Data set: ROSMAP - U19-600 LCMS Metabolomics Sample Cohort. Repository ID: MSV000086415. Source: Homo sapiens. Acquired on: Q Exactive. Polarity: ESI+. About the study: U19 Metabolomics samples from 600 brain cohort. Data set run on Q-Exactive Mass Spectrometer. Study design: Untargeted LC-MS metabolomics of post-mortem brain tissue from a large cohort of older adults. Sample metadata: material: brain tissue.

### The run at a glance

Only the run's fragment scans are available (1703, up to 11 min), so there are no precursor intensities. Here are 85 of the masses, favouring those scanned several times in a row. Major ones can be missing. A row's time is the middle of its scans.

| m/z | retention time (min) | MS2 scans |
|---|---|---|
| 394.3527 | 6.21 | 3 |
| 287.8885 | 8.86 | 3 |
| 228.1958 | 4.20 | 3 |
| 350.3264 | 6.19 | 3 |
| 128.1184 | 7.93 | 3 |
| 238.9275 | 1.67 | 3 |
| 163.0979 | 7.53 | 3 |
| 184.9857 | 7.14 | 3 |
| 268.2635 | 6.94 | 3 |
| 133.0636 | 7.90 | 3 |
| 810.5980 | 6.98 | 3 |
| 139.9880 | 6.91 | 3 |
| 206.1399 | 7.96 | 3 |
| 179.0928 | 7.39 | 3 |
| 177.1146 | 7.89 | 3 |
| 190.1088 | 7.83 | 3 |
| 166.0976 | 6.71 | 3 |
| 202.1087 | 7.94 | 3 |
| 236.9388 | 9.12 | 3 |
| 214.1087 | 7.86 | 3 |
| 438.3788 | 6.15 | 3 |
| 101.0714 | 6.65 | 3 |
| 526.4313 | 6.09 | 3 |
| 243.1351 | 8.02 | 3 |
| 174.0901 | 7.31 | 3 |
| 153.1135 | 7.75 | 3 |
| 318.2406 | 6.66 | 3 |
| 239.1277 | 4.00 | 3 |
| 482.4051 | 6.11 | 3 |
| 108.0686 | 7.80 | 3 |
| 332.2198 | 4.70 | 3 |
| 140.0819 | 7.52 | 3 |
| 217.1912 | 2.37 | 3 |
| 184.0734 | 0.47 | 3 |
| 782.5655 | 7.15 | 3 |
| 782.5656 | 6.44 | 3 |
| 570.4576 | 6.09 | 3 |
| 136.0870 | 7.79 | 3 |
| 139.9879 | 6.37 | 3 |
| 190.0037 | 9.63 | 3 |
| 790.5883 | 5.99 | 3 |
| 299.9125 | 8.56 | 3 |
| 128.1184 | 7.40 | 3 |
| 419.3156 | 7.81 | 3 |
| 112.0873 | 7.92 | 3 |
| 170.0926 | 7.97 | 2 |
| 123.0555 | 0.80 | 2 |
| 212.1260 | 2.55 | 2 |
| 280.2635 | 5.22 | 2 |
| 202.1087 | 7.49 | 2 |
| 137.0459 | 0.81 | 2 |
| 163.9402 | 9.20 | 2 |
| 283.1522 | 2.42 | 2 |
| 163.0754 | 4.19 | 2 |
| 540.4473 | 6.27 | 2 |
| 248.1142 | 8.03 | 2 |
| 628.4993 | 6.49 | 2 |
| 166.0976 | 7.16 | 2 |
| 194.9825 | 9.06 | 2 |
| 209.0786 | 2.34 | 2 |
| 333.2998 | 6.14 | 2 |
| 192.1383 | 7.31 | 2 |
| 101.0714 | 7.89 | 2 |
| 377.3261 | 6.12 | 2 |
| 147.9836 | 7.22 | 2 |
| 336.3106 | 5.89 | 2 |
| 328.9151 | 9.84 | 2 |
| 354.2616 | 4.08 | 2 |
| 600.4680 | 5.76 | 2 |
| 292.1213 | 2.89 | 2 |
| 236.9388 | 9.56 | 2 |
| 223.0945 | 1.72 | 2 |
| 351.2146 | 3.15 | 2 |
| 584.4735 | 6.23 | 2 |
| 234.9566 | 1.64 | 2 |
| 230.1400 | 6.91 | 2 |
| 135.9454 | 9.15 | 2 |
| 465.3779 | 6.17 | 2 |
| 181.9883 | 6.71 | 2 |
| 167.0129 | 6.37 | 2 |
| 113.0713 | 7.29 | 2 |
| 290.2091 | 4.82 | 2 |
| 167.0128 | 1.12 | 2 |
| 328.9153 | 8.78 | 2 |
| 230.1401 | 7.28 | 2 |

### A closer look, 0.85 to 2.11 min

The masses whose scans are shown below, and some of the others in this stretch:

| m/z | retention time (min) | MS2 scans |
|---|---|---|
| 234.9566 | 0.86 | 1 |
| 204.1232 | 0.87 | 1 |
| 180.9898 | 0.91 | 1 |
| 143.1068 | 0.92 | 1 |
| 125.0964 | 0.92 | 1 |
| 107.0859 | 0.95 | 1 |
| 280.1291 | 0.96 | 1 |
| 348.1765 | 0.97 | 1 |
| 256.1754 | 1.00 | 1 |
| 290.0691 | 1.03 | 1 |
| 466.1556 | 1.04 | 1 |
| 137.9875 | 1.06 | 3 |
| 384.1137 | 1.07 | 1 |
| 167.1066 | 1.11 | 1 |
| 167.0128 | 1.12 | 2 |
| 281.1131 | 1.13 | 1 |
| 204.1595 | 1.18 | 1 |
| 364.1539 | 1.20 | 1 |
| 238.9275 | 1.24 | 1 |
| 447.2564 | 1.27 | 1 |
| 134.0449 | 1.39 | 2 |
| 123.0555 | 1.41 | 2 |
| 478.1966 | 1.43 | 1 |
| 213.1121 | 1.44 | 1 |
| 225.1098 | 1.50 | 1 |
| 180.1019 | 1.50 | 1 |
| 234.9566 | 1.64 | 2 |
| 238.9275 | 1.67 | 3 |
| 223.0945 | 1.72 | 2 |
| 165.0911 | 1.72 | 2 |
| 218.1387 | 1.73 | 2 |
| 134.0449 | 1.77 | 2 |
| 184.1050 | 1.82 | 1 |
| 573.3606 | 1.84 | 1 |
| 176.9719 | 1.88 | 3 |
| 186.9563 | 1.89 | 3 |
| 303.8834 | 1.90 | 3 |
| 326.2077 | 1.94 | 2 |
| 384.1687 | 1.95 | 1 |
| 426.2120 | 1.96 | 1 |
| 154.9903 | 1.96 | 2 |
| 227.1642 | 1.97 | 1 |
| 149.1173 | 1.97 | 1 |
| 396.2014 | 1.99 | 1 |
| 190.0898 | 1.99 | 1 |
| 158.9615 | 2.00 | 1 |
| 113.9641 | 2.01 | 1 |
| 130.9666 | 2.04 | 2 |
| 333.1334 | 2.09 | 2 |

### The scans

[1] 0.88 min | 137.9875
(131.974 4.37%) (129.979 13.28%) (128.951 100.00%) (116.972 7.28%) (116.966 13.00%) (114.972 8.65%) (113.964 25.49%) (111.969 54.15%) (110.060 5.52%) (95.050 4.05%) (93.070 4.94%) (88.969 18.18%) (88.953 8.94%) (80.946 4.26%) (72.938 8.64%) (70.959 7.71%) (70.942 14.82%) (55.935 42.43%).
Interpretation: Likely inorganic or metal-containing ion. Estimated probability 0.80.

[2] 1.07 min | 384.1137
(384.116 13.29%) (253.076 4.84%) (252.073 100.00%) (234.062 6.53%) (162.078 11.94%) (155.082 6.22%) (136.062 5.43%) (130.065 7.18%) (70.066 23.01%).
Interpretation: Likely S-N6-succinyladenosine, O=C(O)CC(Nc1ncnc2c1ncn2C1OC(CO)C(O)C1O)C(=O)O (C14H17N5O8, [M+H]+). Estimated probability 0.89.
Structure candidates for C14H17N5O8 [M+H]+, most likely first: 89% S-N6-succinyladenosine, O=C(O)CC(Nc1ncnc2c1ncn2C1OC(CO)C(O)C1O)C(=O)O; 11% not listed
Peak assignments: 384.116: C14H18N5O8+ precursor; 162.078: C7H8N5+; 155.082: C7H11N2O2+; 130.065: C9H8N+; 70.066: C4H8N+

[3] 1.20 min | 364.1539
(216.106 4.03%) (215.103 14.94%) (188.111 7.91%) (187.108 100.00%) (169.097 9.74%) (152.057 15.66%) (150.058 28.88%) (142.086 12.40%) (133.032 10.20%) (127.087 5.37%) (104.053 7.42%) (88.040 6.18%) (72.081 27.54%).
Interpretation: Tentatively Asp-Val-Met, CSCCC(NC(=O)C(NC(=O)C(N)CC(=O)O)C(C)C)C(=O)O or a related isomer (C14H25N3O6S, [M+H]+). Estimated probability 0.63.
Peak assignments: 215.103: C9H15N2O4+; 187.108: C8H15N2O3+; 169.097: C8H13N2O2+; 152.057: C4H10NO5+; 150.058: C5H12NO2S+; 142.086: C7H12NO2+; 133.032: C5H9O2S+; 127.087: C6H11N2O+; 104.053: C4H10NS+; 88.040: C3H6NO2+; 72.081: C4H10N+

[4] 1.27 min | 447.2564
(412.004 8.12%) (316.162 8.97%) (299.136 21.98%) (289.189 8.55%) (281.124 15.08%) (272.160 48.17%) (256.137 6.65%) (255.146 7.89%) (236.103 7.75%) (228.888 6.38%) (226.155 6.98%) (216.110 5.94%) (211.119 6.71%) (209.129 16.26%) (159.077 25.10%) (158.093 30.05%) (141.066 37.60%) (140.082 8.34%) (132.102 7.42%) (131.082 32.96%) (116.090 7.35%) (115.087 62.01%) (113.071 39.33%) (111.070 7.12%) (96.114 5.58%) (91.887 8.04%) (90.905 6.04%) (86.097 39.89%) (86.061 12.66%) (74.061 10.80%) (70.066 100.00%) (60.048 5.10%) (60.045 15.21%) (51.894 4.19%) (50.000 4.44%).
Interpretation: Low-mass fragments fit 159.077 C6H11N2O3+, 158.093 C6H12N3O2+, 141.066 C6H9N2O2+, 132.102 C6H14NO2+, 131.082 C5H11N2O2+, 115.087 C5H11N2O+, 113.071 C5H9N2O+, 86.097 C5H12N+, 86.061 C4H8NO+, 70.066 C4H8N+. Possible markers: 86.097 (leucine or isoleucine immonium), 70.066 (proline immonium). Ranked ion formulas (unconfirmed): C18H35N6O7+, score 0.21.

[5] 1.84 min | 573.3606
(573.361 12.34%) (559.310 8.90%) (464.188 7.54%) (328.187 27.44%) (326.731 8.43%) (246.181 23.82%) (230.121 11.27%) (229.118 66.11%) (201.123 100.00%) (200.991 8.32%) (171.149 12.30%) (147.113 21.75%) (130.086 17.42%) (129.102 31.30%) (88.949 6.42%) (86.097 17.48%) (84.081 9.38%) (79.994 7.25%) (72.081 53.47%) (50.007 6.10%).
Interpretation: Best ion formula, uncertain: C26H49N6O8+. Estimated probability 0.60.
Structure candidates for C26H48N6O8 [M+H]+, most likely first: 6% CCC(C)C(NC(=O)C(N)CC(C)C)C(=O)NC(C(=O)NC(C(=O)NC(CCC(N)=O)C(=O)O)C(C)O)C(C)C; 3% CCC(C)C(N)C(=O)NC(C)(C)C(=O)NC(CC(C)C)C(=O)NC(CC(=O)O)C(=O)NC(CCCCN)C(=O)O; 3% CC(C)CC(NC(=O)C(CC(=O)O)NC(=O)C(NC(=O)C(N)C(C)C)C(C)C)C(=O)NC(CCCCN)C(=O)O (in silico); 88% not listed
Peak assignments: 573.361: C26H49N6O8+ precursor; 229.118: C10H17N2O4+; 201.123: C9H17N2O3+; 171.149: C9H19N2O+; 147.113: C6H15N2O2+; 130.086: C6H12NO2+; 129.102: C6H13N2O+; 86.097: C5H12N+; 84.081: C5H10N+; 72.081: C4H10N+

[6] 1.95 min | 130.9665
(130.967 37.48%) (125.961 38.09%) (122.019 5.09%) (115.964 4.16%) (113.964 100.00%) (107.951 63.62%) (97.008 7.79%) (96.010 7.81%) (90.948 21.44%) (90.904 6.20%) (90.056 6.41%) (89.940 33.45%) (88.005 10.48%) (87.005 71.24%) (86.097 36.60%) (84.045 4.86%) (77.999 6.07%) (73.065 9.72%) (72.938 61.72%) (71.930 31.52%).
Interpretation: Probably not a sample metabolite as such: iron adduct ion, FeC2H5NO2+. Estimated probability 0.97.

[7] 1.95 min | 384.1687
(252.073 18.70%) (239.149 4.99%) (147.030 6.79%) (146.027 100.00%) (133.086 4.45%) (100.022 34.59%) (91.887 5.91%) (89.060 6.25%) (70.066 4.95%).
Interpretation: Likely formula C15H29NO8S ([M+H]+, ion C15H30NO8S+). Estimated probability 0.88. Class: Carboxylic acids and derivatives.
Structure candidates for C15H29NO8S [M+H]+, most likely first: 21% O=C(O)C1CSC(COCCOCCOCCOCCOCCO)N1 (in silico); 79% not listed
Peak assignments: 252.073: C8H14NO8+; 239.149: C10H23O6+; 146.027: C5H8NO2S+; 133.086: C6H13O3+; 100.022: C4H6NS+; 89.060: C4H9O2+; 70.066: C4H8N+

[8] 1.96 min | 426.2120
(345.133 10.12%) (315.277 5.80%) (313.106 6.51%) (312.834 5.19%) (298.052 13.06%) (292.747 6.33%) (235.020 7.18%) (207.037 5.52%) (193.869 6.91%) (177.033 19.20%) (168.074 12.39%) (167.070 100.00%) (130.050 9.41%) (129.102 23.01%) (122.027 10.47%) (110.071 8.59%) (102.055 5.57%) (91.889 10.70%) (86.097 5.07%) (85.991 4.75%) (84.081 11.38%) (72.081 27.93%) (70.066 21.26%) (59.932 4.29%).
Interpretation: Best ion formula, uncertain: C21H32NO8+. Estimated probability 0.54.
Peak assignments: 167.070: C9H11O3+

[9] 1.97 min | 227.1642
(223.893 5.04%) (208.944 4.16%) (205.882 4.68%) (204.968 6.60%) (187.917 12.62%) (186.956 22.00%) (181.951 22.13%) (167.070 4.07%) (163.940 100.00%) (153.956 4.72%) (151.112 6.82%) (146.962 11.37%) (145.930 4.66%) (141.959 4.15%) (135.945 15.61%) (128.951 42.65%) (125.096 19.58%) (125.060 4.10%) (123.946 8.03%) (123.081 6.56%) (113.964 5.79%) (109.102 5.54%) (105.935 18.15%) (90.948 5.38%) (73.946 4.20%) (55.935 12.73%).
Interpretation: Likely formula C13H22O3 ([M+H]+, ion C13H23O3+). Much of the strong signal is not assigned to this ion.

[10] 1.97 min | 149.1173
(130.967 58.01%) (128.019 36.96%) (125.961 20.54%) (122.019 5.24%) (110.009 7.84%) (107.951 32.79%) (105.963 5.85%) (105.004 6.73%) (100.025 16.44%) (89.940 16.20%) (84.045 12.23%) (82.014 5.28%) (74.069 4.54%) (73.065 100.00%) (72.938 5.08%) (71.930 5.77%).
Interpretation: Likely formula C7H16O3 ([M+H]+, ion C7H17O3+). Much of the strong signal is not assigned to this ion.

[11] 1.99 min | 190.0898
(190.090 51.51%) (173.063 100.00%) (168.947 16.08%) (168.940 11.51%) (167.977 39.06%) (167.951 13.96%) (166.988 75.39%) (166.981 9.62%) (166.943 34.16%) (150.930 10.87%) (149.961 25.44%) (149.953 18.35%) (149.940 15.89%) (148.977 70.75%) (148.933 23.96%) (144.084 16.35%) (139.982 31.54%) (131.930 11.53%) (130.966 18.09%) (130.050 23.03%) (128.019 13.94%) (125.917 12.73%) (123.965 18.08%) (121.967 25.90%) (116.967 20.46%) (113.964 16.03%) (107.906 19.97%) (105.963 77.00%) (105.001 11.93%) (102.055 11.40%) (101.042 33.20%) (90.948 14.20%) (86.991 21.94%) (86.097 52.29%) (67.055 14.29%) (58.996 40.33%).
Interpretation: Likely formula C8H15NO2S ([M+H]+, ion C8H16NO2S+). Much of the strong signal is not assigned to this ion.

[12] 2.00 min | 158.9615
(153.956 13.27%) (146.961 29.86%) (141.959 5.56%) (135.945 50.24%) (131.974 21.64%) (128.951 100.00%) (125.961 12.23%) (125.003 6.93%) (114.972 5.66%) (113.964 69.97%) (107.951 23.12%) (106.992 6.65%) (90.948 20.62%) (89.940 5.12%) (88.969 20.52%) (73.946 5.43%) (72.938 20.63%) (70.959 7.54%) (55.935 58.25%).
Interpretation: Likely salt cluster ion. Estimated probability 0.80.

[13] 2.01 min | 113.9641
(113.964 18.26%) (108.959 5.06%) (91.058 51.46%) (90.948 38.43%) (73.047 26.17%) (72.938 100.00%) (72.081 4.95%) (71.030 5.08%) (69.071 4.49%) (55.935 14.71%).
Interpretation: Probably not a sample metabolite as such: iron adduct ion, FeC2H4NO+. Estimated probability 0.97.

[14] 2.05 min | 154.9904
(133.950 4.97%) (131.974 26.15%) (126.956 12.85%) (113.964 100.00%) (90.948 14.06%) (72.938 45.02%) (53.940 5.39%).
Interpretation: Likely inorganic or metal-containing ion. Estimated probability 0.80.

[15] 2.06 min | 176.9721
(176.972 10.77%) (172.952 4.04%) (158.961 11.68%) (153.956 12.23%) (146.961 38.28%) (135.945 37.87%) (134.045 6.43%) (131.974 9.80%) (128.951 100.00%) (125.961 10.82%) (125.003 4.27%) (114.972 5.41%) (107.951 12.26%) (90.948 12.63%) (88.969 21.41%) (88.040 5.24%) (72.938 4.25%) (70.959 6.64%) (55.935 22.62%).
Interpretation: Likely inorganic or metal-containing ion. Estimated probability 0.80.

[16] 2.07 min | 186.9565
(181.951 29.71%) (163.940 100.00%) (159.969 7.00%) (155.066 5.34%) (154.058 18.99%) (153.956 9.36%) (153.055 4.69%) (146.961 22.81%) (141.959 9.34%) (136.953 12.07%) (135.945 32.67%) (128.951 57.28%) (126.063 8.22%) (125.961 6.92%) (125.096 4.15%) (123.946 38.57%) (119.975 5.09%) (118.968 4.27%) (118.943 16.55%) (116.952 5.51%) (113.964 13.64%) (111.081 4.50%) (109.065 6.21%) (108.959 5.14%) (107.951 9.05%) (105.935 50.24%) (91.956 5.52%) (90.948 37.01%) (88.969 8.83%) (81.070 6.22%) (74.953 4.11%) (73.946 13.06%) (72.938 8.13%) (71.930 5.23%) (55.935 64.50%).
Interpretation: Likely inorganic or metal-containing ion. Estimated probability 0.80.

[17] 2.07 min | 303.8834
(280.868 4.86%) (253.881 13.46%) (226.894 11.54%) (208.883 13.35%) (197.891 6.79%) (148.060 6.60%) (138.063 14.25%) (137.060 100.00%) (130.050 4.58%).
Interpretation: Likely inorganic or metal-containing ion. This scan alone may not settle the call. Estimated probability 0.78.

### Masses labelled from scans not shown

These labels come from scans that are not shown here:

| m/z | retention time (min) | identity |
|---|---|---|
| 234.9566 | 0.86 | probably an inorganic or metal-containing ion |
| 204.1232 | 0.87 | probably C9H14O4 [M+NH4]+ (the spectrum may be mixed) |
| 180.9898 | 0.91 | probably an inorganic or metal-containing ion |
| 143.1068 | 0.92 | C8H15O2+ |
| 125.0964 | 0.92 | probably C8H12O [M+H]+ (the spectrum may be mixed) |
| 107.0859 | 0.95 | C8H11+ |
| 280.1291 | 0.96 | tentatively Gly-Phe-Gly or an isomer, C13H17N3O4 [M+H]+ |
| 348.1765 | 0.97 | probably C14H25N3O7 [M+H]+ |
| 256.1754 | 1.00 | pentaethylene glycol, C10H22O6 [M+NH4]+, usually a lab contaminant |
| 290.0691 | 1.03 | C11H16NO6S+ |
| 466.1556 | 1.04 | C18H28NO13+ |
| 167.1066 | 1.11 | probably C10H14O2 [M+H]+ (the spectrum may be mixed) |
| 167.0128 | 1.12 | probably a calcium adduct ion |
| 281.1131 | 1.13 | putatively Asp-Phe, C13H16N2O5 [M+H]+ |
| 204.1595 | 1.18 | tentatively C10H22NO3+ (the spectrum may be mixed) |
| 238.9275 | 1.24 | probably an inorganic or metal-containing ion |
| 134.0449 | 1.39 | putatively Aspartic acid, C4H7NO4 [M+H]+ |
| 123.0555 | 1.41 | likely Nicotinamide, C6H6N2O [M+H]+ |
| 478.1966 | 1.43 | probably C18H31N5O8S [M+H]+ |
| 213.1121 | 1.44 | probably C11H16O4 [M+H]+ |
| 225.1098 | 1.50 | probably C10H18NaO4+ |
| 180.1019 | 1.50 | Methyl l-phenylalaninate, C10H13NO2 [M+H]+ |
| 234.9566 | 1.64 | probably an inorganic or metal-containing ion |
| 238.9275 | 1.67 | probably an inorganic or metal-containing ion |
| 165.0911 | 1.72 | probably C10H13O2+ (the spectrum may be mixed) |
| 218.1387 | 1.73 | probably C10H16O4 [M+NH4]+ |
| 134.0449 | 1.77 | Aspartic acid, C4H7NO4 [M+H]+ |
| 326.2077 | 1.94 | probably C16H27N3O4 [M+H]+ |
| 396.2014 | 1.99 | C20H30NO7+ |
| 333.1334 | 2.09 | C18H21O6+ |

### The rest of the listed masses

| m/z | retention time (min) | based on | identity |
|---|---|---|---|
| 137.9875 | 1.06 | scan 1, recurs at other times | probably an inorganic or metal-containing ion (perhaps background, or a peak's tail) |
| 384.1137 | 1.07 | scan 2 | likely S-N6-succinyladenosine, C14H17N5O8 [M+H]+ |
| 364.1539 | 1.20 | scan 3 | tentatively Asp-Val-Met or an isomer, C14H25N3O6S [M+H]+ |
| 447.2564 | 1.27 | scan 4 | unlabelled |
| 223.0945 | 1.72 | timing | probably [M+Na]+ of the molecule that gives 218.1387 (C10H16O4) |
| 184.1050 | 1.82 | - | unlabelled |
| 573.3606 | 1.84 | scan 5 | tentatively C26H49N6O8+ |
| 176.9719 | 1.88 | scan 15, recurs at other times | probably an inorganic or metal-containing ion (perhaps background, or a peak's tail) |
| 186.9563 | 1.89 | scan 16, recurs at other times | probably an inorganic or metal-containing ion (perhaps background, or a peak's tail) |
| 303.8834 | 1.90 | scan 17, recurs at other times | probably an inorganic or metal-containing ion (perhaps background, or a peak's tail) |
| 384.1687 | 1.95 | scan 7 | probably C15H29NO8S [M+H]+ |
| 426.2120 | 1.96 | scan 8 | tentatively C21H32NO8+ |
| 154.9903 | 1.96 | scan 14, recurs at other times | probably an inorganic or metal-containing ion (perhaps background, or a peak's tail) |
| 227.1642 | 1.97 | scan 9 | probably C13H22O3 [M+H]+ (the spectrum may be mixed) |
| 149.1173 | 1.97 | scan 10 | probably C7H16O3 [M+H]+ (the spectrum may be mixed) |
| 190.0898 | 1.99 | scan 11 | probably C8H15NO2S [M+H]+ (the spectrum may be mixed) |
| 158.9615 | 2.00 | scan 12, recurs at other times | probably a salt cluster ion (perhaps background, or a peak's tail) |
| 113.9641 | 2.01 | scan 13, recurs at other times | probably an iron adduct ion (perhaps background, or a peak's tail) |
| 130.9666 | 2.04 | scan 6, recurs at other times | probably an iron adduct ion (perhaps background, or a peak's tail) |

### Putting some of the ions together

- At 1.73 min, 2 masses probably come from one molecule, C10H16O4: 218.1387 [M+NH4]+ and 223.0945 [M+Na]+.